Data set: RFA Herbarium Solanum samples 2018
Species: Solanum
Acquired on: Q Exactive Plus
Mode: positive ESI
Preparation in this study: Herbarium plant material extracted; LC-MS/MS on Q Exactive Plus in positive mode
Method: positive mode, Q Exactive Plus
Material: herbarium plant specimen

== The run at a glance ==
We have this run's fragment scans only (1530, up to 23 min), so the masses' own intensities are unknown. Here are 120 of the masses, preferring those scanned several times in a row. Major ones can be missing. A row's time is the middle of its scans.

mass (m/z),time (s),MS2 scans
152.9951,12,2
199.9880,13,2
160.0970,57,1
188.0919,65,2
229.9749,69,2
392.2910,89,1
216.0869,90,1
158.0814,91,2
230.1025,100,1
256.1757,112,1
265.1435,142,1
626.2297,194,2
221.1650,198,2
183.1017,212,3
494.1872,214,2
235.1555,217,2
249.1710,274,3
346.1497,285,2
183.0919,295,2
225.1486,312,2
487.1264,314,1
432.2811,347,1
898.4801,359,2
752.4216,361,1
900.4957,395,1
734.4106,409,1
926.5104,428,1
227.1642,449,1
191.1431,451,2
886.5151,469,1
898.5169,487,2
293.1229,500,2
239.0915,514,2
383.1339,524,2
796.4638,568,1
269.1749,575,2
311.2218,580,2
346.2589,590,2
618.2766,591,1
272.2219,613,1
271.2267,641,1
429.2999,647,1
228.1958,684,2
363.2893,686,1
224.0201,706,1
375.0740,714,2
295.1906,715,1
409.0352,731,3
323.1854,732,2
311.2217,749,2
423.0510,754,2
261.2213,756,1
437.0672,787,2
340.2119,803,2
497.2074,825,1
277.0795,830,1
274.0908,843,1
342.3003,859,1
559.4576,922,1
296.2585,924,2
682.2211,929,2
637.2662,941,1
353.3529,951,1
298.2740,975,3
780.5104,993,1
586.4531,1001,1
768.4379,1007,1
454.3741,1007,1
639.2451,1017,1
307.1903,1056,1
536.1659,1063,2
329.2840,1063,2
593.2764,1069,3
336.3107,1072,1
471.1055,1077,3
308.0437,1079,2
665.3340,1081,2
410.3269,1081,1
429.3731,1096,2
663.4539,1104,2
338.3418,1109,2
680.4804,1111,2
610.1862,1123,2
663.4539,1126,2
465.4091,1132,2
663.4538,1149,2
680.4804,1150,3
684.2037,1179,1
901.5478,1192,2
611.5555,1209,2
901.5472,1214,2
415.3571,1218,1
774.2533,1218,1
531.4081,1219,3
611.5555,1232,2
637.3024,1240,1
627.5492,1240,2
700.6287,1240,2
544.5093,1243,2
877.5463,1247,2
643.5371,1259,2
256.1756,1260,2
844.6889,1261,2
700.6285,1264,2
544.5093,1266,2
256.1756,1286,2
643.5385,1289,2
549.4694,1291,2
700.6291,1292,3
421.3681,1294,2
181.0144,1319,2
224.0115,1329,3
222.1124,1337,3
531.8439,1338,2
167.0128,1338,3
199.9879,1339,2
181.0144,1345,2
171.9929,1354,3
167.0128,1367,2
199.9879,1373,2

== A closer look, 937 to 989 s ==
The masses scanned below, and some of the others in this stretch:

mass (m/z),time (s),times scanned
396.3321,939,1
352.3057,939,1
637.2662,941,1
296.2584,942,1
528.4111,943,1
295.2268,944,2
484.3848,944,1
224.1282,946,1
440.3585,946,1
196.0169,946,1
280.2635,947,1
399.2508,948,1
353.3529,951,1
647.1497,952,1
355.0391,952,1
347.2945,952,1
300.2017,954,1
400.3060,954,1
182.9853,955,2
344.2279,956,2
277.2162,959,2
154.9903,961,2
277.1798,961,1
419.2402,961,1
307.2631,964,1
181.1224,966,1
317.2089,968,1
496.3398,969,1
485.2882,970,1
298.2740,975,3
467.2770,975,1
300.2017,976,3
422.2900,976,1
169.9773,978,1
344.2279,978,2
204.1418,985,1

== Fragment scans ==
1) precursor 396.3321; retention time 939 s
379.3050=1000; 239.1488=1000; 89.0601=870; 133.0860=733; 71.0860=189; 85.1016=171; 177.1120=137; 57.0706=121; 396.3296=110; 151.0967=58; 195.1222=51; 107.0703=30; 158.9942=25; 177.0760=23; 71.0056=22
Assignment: Tentatively 2-[2-[2-[2-(2-decoxyethoxy)ethoxy]ethoxy]ethoxy]ethanol, CCCCCCCCCCOCCOCCOCCOCCOCCO or a related isomer (C20H42O6, [M+NH4]+). Likely class: Organooxygen compounds.
Peak formulas, by exact mass:
  396.3296 precursor
  379.3050 C20H43O6+ (NH3 lost)
  239.1488 C10H23O6+ (C10H23N lost)
  195.1222 C8H19O5+
  177.1120 C8H17O4+
  151.0967 C6H15O4+
  133.0860 C6H13O3+
  89.0601 C4H9O2+
  85.1016 C6H13+
  71.0860 C5H11+
  57.0706 C4H9+

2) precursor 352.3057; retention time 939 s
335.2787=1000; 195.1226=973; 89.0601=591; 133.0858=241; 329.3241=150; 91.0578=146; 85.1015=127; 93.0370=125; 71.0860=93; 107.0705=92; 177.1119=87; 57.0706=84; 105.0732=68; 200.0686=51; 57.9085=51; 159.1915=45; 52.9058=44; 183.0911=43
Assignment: Tentatively 2-[2-[2-(2-decoxyethoxy)ethoxy]ethoxy]ethanol, CCCCCCCCCCOCCOCCOCCOCCO or a related isomer (C18H38O5, [M+NH4]+).
Peak formulas, by exact mass:
  335.2787 C18H39O5+ (NH3 lost)
  195.1226 C8H19O5+ (C10H23N lost)
  107.0705 C4H11O3+
  85.1015 C6H13+
  71.0860 C5H11+
  57.0706 C4H9+

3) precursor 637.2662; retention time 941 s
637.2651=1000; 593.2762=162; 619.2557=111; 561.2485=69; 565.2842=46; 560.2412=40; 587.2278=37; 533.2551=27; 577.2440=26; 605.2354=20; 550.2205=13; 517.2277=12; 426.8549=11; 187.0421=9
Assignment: Likely formula C36H36N4O7 ([M+H]+, ion C36H37N4O7+). Likely class: Tetrapyrroles and derivatives.
Candidates for C36H36N4O7 [M+H]+, with the chance of each:
  C=CC1=C(C)C2=NC1=CC1=NC(=CC3=NC4=C(C5=NC(=C2)C(C)C5CCC(=O)OC)C(O)(C(=O)OC)OC(=O)C4=C3C)C(CC)=C1C 0.14
  not listed 0.86
Peak formulas, by exact mass:
  637.2651 precursor
  619.2557 C36H35N4O6+ (H2O lost)
  593.2762 C35H37N4O5+ (CO2 lost)
  587.2278 C35H31N4O5+
  577.2440 C34H33N4O5+ (C2H4O2 lost)
  561.2485 C34H33N4O4+ (C2H4O3 lost)
  560.2412 C34H32N4O4+•

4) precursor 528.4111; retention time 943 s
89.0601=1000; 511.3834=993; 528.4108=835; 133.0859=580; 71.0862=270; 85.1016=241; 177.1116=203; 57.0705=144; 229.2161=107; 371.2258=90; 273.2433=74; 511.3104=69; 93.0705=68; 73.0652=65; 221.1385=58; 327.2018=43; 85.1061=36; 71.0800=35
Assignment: Tentatively CCCCCCCCCCOCCOCCOCCOCCOCCOCCOCCOCCO or a related isomer (C26H54O9, [M+NH4]+). Likely class: Organooxygen compounds.
Peak formulas, by exact mass:
  528.4108 precursor
  511.3834 C26H55O9+ (NH3 lost)
  327.2018 C14H31O8+
  273.2433 C16H33O3+
  229.2161 C14H29O2+
  221.1385 C10H21O5+
  177.1116 C8H17O4+
  133.0859 C6H13O3+
  93.0705 C7H9+
  89.0601 C4H9O2+
  85.1016 C6H13+
  73.0652 C4H9O+
  71.0862 C5H11+
  57.0705 C4H9+

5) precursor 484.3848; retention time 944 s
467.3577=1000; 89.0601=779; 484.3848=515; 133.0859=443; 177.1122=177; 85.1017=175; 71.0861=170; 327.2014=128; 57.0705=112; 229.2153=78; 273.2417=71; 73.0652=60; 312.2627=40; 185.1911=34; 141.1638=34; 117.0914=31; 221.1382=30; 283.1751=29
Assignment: Tentatively CCCCCCCCCCOCCOCCOCCOCCOCCOCCOCCO or a related isomer (C24H50O8, [M+NH4]+). Likely class: Organooxygen compounds.
Peak formulas, by exact mass:
  484.3848 precursor
  467.3577 C24H51O8+ (NH3 lost)
  327.2014 C14H31O8+ (C10H23N lost)
  177.1122 C8H17O4+
  133.0859 C6H13O3+
  89.0601 C4H9O2+
  85.1017 C6H13+
  73.0652 C4H9O+
  71.0861 C5H11+
  57.0705 C4H9+

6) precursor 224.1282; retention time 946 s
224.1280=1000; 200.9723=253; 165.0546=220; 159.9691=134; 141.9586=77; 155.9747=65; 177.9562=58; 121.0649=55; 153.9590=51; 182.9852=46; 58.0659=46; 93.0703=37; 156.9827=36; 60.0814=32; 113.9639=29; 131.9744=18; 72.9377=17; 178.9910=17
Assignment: Best ion formula, uncertain: C12H18NO3+.

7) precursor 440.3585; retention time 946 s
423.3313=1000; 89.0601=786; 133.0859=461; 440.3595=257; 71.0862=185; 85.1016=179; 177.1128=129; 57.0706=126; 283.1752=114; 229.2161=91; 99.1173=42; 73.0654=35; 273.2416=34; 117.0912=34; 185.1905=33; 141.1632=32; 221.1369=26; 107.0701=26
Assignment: Tentatively CCCCCCCCCCOCCOCCOCCOCCOCCOCCO or a related isomer (C22H46O7, [M+NH4]+). Likely class: Organooxygen compounds.
Peak formulas, by exact mass:
  440.3595 precursor
  423.3313 C22H47O7+ (NH3 lost)
  283.1752 C12H27O7+ (C10H23N lost)
  229.2161 C14H29O2+
  177.1128 C8H17O4+
  133.0859 C6H13O3+
  99.1173 C7H15+
  89.0601 C4H9O2+
  85.1016 C6H13+
  71.0862 C5H11+
  57.0706 C4H9+

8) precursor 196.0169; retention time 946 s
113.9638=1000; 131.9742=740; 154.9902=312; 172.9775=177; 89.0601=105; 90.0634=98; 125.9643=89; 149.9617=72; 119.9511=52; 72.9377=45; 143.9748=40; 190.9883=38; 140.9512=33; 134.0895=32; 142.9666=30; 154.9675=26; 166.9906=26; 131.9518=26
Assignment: Likely inorganic or metal-containing ion.

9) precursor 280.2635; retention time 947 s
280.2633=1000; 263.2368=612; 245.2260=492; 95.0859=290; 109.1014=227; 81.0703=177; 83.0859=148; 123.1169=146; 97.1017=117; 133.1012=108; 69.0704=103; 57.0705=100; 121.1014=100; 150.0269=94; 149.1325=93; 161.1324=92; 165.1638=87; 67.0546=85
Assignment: Likely the lipid FA 18:2 amide (C18H33NO, [M+H]+).
Peak formulas, by exact mass:
  280.2633 precursor
  263.2368 C18H31O+ (NH3 lost)
  245.2260 C18H29+ (H2O + NH3 lost)
  165.1638 C12H21+ (C6H13NO lost)
  149.1325 C11H17+ (C7H17NO lost)
  133.1012 C10H13+
  123.1169 C9H15+ (C9H19NO lost)
  121.1014 C9H13+ (C9H21NO lost)
  109.1014 C8H13+ (C10H21NO lost)
  97.1017 C7H13+ (C11H21NO lost)
  95.0859 C7H11+ (C11H23NO lost)
  83.0859 C6H11+ (C12H23NO lost)
  81.0703 C6H9+ (C12H25NO lost)
  69.0704 C5H9+
  67.0546 C5H7+
  57.0705 C4H9+

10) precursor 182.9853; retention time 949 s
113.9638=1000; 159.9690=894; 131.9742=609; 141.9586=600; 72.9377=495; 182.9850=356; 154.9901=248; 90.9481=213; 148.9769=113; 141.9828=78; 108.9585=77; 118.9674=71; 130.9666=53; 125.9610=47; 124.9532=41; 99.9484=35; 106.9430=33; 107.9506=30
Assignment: Likely inorganic or metal-containing ion.

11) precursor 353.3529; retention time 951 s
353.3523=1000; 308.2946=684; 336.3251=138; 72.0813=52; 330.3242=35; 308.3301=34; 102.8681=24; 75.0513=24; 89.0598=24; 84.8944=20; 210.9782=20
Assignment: Likely formula C22H44N2O ([M+H]+, ion C22H45N2O+).
Candidates for C22H44N2O [M+H]+, with the chance of each:
  N-[2-(dimethylamino)ethyl]octadec-9-enamide, CCCCCCCCC=CCCCCCCCC(=O)NCCN(C)C 0.10
  not listed 0.90
Peak formulas, by exact mass:
  353.3523 precursor
  308.2946 C20H38NO+ (C2H7N lost)
  72.0813 C4H10N+

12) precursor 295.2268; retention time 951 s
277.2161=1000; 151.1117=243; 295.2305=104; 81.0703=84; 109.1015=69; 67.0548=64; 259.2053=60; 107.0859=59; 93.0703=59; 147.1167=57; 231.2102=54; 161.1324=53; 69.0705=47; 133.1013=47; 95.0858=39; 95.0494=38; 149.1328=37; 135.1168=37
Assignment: Likely the lipid FA 18:3;O (C18H30O3, [M+H]+).
Peak formulas, by exact mass:
  277.2161 C18H29O2+ (H2O lost)
  259.2053 C18H27O+ (2 H2O lost)
  231.2102 C17H27+ (CH2O2 + H2O lost)
  161.1324 C12H17+ (C6H14O3 lost)
  151.1117 C10H15O+ (C8H16O2 lost)
  147.1167 C11H15+ (C7H16O3 lost)
  133.1013 C10H13+ (C8H18O3 lost)
  109.1015 C8H13+ (C10H18O3 lost)
  107.0859 C8H11+ (C10H20O3 lost)
  93.0703 C7H9+
  81.0703 C6H9+
  69.0705 C5H9+
  67.0548 C5H7+

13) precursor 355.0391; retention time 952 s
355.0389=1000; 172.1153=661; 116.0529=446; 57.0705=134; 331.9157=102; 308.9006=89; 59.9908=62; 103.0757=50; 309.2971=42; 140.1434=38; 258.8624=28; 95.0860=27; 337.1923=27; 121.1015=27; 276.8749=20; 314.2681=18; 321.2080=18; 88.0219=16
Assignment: Low-mass fragments fit 140.1434 C9H18N+, 103.0757 C5H11O2+.

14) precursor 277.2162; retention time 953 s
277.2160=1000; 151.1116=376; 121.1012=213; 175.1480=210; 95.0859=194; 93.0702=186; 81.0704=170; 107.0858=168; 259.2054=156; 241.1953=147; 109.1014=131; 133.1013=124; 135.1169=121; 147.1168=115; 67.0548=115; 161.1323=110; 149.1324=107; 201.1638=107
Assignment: The ion is C18H29O2+.
Peak formulas, by exact mass:
  277.2160 precursor
  259.2054 C18H27O+ (H2O lost)
  241.1953 C18H25+ (2 H2O lost)
  201.1638 C15H21+ (C3H8O2 lost)
  175.1480 C13H19+ (C5H10O2 lost)
  161.1323 C12H17+ (C6H12O2 lost)
  151.1116 C10H15O+ (C8H14O lost)
  149.1324 C11H17+ (C7H12O2 lost)
  147.1168 C11H15+ (C7H14O2 lost)
  135.1169 C10H15+ (C8H14O2 lost)
  133.1013 C10H13+ (C8H16O2 lost)
  121.1012 C9H13+ (C9H16O2 lost)
  109.1014 C8H13+ (C10H16O2 lost)
  107.0858 C8H11+ (C10H18O2 lost)
  95.0859 C7H11+ (C11H18O2 lost)
  93.0702 C7H9+ (C11H20O2 lost)
  81.0704 C6H9+ (C12H20O2 lost)
  67.0548 C5H7+

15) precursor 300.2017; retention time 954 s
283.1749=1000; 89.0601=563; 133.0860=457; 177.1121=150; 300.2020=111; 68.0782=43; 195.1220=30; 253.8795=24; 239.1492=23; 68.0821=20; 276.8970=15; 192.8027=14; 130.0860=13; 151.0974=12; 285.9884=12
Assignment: Hexaethylene glycol, OCCOCCOCCOCCOCCOCCO; C12H26O7, [M+NH4]+. No standard was run.
Candidates for C12H26O7 [M+NH4]+, with the chance of each:
  Hexaethylene glycol, OCCOCCOCCOCCOCCOCCO 0.93
  not listed 0.07
Peak formulas, by exact mass:
  300.2020 precursor
  283.1749 C12H27O7+ (NH3 lost)
  133.0860 C6H13O3+ (*CCOCCOCCO)
  89.0601 C4H9O2+ (*CCOCCO)

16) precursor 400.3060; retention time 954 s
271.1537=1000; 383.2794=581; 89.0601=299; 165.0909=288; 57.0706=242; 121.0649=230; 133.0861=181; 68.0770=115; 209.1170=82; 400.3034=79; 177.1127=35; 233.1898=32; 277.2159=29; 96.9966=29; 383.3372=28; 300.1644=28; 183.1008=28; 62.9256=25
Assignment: Tentatively Triton X-45(n=4), CC(C)(C)CC(C)(C)c1ccc(OCCOCCOCCOCCO)cc1 (C22H38O5, [M+NH4]+).
Candidates for C22H38O5 [M+NH4]+, with the chance of each:
  Triton X-45(n=4), CC(C)(C)CC(C)(C)c1ccc(OCCOCCOCCOCCO)cc1 0.69
  CCCCCC(C)(C)c1ccc(OCCOCCOCCOCCO)cc1 0.03
  not listed 0.28
Peak formulas, by exact mass:
  400.3034 precursor
  383.2794 C22H39O5+ (NH3 lost)
  271.1537 C14H23O5+ (C8H19N lost)
  209.1170 C12H17O3+
  165.0909 C10H13O2+
  121.0649 C8H9O+
  57.0706 C4H9+

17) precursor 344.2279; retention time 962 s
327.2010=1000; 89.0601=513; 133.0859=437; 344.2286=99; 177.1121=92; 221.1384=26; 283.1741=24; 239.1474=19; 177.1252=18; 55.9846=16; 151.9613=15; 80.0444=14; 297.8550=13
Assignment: heptaethylene glycol, OCCOCCOCCOCCOCCOCCOCCO; C14H30O8, [M+NH4]+. No standard was run. Likely class: Organooxygen compounds.
Candidates for C14H30O8 [M+NH4]+, with the chance of each:
  heptaethylene glycol, OCCOCCOCCOCCOCCOCCOCCO 0.94
  not listed 0.06
Peak formulas, by exact mass:
  344.2286 precursor
  327.2010 C14H31O8+ (NH3 lost)
  177.1121 C8H17O4+ (*CCOCCOCCOCCO)
  133.0859 C6H13O3+ (*CCOCCOCCO)
  89.0601 C4H9O2+ (*CCOCCO)

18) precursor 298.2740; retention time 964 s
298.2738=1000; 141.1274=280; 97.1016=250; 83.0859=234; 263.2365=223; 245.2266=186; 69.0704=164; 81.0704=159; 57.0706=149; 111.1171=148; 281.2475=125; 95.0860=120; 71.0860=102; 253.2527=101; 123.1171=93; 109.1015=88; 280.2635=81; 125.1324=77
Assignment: The ion is C18H36NO2+.
Peak formulas, by exact mass:
  298.2738 precursor
  281.2475 C18H33O2+ (NH3 lost)
  280.2635 C18H34NO+ (H2O lost)
  263.2365 C18H31O+ (H2O + NH3 lost)
  253.2527 C17H33O+ (CH3NO lost)
  245.2266 C18H29+ (2 H2O + NH3 lost)
  141.1274 C9H17O+ (C9H19NO lost)
  125.1324 C9H17+ (C9H19NO2 lost)
  123.1171 C9H15+ (C9H21NO2 lost)
  111.1171 C8H15+ (C10H21NO2 lost)
  109.1015 C8H13+ (C10H23NO2 lost)
  97.1016 C7H13+
  95.0860 C7H11+
  83.0859 C6H11+
  81.0704 C6H9+
  71.0860 C5H11+
  69.0704 C5H9+
  57.0706 C4H9+

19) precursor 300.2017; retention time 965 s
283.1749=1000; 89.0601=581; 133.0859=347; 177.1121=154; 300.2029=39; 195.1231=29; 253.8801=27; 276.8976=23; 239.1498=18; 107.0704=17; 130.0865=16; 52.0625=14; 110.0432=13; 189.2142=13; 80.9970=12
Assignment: Hexaethylene glycol, OCCOCCOCCOCCOCCOCCO; C12H26O7, [M+NH4]+. No standard was run. Likely class: Organooxygen compounds.
Candidates for C12H26O7 [M+NH4]+, with the chance of each:
  Hexaethylene glycol, OCCOCCOCCOCCOCCOCCO 0.93
  not listed 0.07
Peak formulas, by exact mass:
  300.2029 precursor
  283.1749 C12H27O7+ (NH3 lost)
  133.0859 C6H13O3+ (*CCOCCOCCO)
  89.0601 C4H9O2+ (*CCOCCO)

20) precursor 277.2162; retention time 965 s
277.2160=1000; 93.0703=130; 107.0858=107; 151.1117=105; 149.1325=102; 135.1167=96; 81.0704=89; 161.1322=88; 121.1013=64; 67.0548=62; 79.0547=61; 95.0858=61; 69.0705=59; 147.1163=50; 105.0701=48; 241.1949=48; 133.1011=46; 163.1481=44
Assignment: The ion is C18H29O2+.
Peak formulas, by exact mass:
  277.2160 precursor
  241.1949 C18H25+ (2 H2O lost)
  163.1481 C12H19+ (C6H10O2 lost)
  161.1322 C12H17+ (C6H12O2 lost)
  151.1117 C10H15O+ (C8H14O lost)
  149.1325 C11H17+ (C7H12O2 lost)
  147.1163 C11H15+ (C7H14O2 lost)
  135.1167 C10H15+ (C8H14O2 lost)
  133.1011 C10H13+ (C8H16O2 lost)
  121.1013 C9H13+ (C9H16O2 lost)
  107.0858 C8H11+ (C10H18O2 lost)
  105.0701 C8H9+ (C10H20O2 lost)
  95.0858 C7H11+ (C11H18O2 lost)
  93.0703 C7H9+ (C11H20O2 lost)
  81.0704 C6H9+ (C12H20O2 lost)
  79.0547 C6H7+ (C12H22O2 lost)
  69.0705 C5H9+
  67.0548 C5H7+

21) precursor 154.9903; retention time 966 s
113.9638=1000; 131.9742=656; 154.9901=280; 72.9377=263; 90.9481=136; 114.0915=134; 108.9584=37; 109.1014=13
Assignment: Likely inorganic or metal-containing ion.

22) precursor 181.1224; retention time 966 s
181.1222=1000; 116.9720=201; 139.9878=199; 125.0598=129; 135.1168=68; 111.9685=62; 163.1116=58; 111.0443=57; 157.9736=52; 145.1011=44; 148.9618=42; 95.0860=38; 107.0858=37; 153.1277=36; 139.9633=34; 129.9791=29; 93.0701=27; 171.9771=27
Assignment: Likely formula C11H16O2 ([M+H]+, ion C11H17O2+).

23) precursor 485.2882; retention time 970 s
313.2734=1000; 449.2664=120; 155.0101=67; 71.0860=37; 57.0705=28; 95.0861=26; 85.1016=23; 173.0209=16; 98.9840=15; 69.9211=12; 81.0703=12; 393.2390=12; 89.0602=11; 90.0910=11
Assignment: Tentatively the lipid LPG 16:0 (C22H45O9P, [M+H]+).
Peak formulas, by exact mass:
  449.2664 C22H42O7P+ (2 H2O lost)
  313.2734 C19H37O3+ (C3H9O6P lost)
  155.0101 C3H8O5P+

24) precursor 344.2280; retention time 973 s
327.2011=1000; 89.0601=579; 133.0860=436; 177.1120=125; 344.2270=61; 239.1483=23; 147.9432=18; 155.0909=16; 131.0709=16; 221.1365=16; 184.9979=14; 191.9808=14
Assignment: heptaethylene glycol, OCCOCCOCCOCCOCCOCCOCCO; C14H30O8, [M+NH4]+. No standard was run. Likely class: Organooxygen compounds.
Candidates for C14H30O8 [M+NH4]+, with the chance of each:
  heptaethylene glycol, OCCOCCOCCOCCOCCOCCOCCO 0.94
  not listed 0.06
Peak formulas, by exact mass:
  344.2270 precursor
  327.2011 C14H31O8+ (NH3 lost)
  177.1120 C8H17O4+ (*CCOCCOCCOCCO)
  133.0860 C6H13O3+ (*CCOCCOCCO)
  89.0601 C4H9O2+ (*CCOCCO)

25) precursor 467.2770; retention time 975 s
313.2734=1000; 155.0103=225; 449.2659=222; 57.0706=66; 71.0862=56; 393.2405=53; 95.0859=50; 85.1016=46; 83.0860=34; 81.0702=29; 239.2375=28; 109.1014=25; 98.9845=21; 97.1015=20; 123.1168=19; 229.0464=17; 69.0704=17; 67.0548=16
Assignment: Appears at about the same time as scan 23, and the two masses fit one molecule, C22H45O9P, as [M+H]+ there and [M+H-H2O]+ here. That would make the ion C22H44O8P+.
Peak formulas, by exact mass:
  449.2659 C22H42O7P+ (H2O lost)
  393.2405 C19H38O6P+ (C3H6O2 lost)
  313.2734 C19H37O3+ (C3H7O5P lost)
  155.0103 C3H8O5P+
  95.0859 C7H11+
  85.1016 C6H13+
  71.0862 C5H11+
  57.0706 C4H9+

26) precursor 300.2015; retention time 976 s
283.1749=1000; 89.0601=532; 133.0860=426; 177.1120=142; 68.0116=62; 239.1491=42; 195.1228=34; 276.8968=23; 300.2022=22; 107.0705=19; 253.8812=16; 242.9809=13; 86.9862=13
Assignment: Hexaethylene glycol, OCCOCCOCCOCCOCCOCCO; C12H26O7, [M+NH4]+. No standard was run. Likely class: Organooxygen compounds.
Candidates for C12H26O7 [M+NH4]+, with the chance of each:
  Hexaethylene glycol, OCCOCCOCCOCCOCCOCCO 0.93
  not listed 0.07
Peak formulas, by exact mass:
  300.2022 precursor
  283.1749 C12H27O7+ (NH3 lost)
  239.1491 C10H23O6+ (*OCCOCCOCCOCCOCCO)
  133.0860 C6H13O3+ (*CCOCCOCCO)
  89.0601 C4H9O2+ (*CCOCCO)

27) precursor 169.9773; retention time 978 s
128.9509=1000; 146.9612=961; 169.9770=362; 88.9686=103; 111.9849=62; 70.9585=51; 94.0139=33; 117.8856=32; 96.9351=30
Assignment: Likely inorganic or metal-containing ion.

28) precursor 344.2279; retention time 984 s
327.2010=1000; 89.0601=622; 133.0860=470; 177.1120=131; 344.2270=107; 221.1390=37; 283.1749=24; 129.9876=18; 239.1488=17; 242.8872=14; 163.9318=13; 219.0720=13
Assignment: heptaethylene glycol, OCCOCCOCCOCCOCCOCCOCCO; C14H30O8, [M+NH4]+. No standard was run. Likely class: Organooxygen compounds.
Candidates for C14H30O8 [M+NH4]+, with the chance of each:
  heptaethylene glycol, OCCOCCOCCOCCOCCOCCOCCO 0.94
  not listed 0.06
Peak formulas, by exact mass:
  344.2270 precursor
  327.2010 C14H31O8+ (NH3 lost)
  177.1120 C8H17O4+ (*CCOCCOCCOCCO)
  133.0860 C6H13O3+ (*CCOCCOCCO)
  89.0601 C4H9O2+ (*CCOCCO)

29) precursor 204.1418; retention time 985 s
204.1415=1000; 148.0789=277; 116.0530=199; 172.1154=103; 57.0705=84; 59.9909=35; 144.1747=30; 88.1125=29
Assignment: Tentatively O-methyl N,N-dibutylcarbamothioate, CCCCN(CCCC)C(=S)OC (C10H21NOS, [M+H]+). Likely class: Organonitrogen compounds.
Candidates for C10H21NOS [M+H]+, with the chance of each:
  O-methyl N,N-dibutylcarbamothioate, CCCCN(CCCC)C(=S)OC 0.69
  not listed 0.31
Peak formulas, by exact mass:
  204.1415 precursor
  172.1154 C9H18NS+ (CH4O lost)
  148.0789 C6H14NOS+ (C4H8 lost)
  144.1747 C9H22N+ (COS lost)
  116.0530 C5H10NS+ (C5H12O lost)
  88.1125 C5H14N+ (C5H8OS lost)
  59.9909 CH2NS+ (C9H20O lost)
  57.0705 C4H9+ (C6H13NOS lost)

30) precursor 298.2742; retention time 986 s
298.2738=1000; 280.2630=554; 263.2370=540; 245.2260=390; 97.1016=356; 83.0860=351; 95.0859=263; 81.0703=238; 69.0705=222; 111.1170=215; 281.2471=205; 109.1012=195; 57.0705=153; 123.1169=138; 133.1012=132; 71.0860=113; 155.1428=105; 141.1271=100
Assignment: The ion is C18H36NO2+. Likely class: Fatty Acyls.
Candidates for C18H35NO2 [M+H]+, with the chance of each:
  CCCCCCCCCC(=O)CCCCCCCC(N)=O (in silico) 0.13
  10-oxooctadecanamide, CCCCCCCCC(=O)CCCCCCCCC(N)=O 0.03
  not listed 0.84
Peak formulas, by exact mass:
  298.2738 precursor
  281.2471 C18H33O2+ (NH3 lost)
  280.2630 C18H34NO+ (H2O lost)
  263.2370 C18H31O+ (H2O + NH3 lost)
  245.2260 C18H29+ (2 H2O + NH3 lost)
  155.1428 C10H19O+ (C8H17NO lost)
  141.1271 C9H17O+ (C9H19NO lost)
  133.1012 C10H13+
  123.1169 C9H15+ (C9H21NO2 lost)
  111.1170 C8H15+ (C10H21NO2 lost)
  109.1012 C8H13+ (C10H23NO2 lost)
  97.1016 C7H13+
  95.0859 C7H11+
  83.0860 C6H11+
  81.0703 C6H9+
  71.0860 C5H11+
  69.0705 C5H9+
  57.0705 C4H9+

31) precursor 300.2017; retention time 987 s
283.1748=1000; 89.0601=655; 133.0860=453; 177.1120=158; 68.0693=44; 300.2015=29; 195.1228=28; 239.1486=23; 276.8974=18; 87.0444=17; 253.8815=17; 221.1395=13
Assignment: Hexaethylene glycol, OCCOCCOCCOCCOCCOCCO; C12H26O7, [M+NH4]+. No standard was run. Likely class: Organooxygen compounds.
Candidates for C12H26O7 [M+NH4]+, with the chance of each:
  Hexaethylene glycol, OCCOCCOCCOCCOCCOCCO 0.94
  not listed 0.06
Peak formulas, by exact mass:
  300.2015 precursor
  283.1748 C12H27O7+ (NH3 lost)
  133.0860 C6H13O3+ (*CCOCCOCCO)
  89.0601 C4H9O2+ (*CCOCCO)

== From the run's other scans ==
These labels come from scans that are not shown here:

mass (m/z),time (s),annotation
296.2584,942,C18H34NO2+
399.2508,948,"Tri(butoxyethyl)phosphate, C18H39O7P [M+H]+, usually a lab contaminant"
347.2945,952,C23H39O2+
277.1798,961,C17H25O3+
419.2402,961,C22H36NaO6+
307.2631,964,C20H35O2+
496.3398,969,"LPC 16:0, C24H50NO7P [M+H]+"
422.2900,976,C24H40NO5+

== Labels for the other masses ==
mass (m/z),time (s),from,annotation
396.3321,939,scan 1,"tentatively 2-[2-[2-[2-(2-decoxyethoxy)ethoxy]ethoxy]ethoxy]ethanol or an isomer, C20H42O6 [M+NH4]+, usually a lab contaminant"
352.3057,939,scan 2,"tentatively 2-[2-[2-(2-decoxyethoxy)ethoxy]ethoxy]ethanol or an isomer, C18H38O5 [M+NH4]+, usually a lab contaminant"
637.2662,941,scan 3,probably C36H36N4O7 [M+H]+
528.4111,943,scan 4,"tentatively CCCCCCCCCCOCCOCCOCCOCCOCCOCCOCCOCCO or an isomer, C26H54O9 [M+NH4]+, usually a lab contaminant"
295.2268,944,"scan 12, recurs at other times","likely FA 18:3;O, C18H30O3 [M+H]+ (perhaps background, or a peak's tail)"
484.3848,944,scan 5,"tentatively CCCCCCCCCCOCCOCCOCCOCCOCCOCCOCCO or an isomer, C24H50O8 [M+NH4]+, usually a lab contaminant"
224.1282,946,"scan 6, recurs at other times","tentatively C12H18NO3+ (perhaps background, or a peak's tail)"
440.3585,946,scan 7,"tentatively CCCCCCCCCCOCCOCCOCCOCCOCCOCCO or an isomer, C22H46O7 [M+NH4]+, usually a lab contaminant"
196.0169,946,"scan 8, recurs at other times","probably an inorganic or metal-containing ion (perhaps background, or a peak's tail)"
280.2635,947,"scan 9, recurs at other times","likely FA 18:2 amide, C18H33NO [M+H]+ (perhaps background, or a peak's tail)"
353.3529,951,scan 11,probably C22H44N2O [M+H]+
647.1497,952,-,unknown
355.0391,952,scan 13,unknown
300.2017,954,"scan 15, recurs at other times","Hexaethylene glycol, C12H26O7 [M+NH4]+, usually a lab contaminant (perhaps background, or a peak's tail)"
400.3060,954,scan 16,"tentatively Triton X-45(n=4), C22H38O5 [M+NH4]+, usually a lab contaminant"
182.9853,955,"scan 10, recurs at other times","probably an inorganic or metal-containing ion (perhaps background, or a peak's tail)"
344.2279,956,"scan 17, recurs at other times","heptaethylene glycol, C14H30O8 [M+NH4]+, usually a lab contaminant (perhaps background, or a peak's tail)"
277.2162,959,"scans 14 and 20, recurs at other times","C18H29O2+ (perhaps background, or a peak's tail)"
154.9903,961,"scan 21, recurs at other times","probably an inorganic or metal-containing ion (perhaps background, or a peak's tail)"
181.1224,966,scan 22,probably C11H16O2 [M+H]+
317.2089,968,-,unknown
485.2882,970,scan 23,"tentatively LPG 16:0, C22H45O9P [M+H]+"
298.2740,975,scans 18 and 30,C18H36NO2+
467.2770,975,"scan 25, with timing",probably [M+H-H2O]+ of the molecule that gives 485.2882 (tentatively LPG 16:0)
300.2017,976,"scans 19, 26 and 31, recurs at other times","Hexaethylene glycol, C12H26O7 [M+NH4]+, usually a lab contaminant (perhaps background, or a peak's tail)"
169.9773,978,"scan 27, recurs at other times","probably an inorganic or metal-containing ion (perhaps background, or a peak's tail)"
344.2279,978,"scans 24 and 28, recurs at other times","heptaethylene glycol, C14H30O8 [M+NH4]+, usually a lab contaminant (perhaps background, or a peak's tail)"
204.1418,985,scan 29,"tentatively O-methyl N,N-dibutylcarbamothioate, C10H21NOS [M+H]+, usually a lab contaminant"

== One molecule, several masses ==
- At 970 s, 2 masses probably come from one molecule, tentatively LPG 16:0 (C22H45O9P): 485.2882 [M+H]+ and 467.2770 [M+H-H2O]+.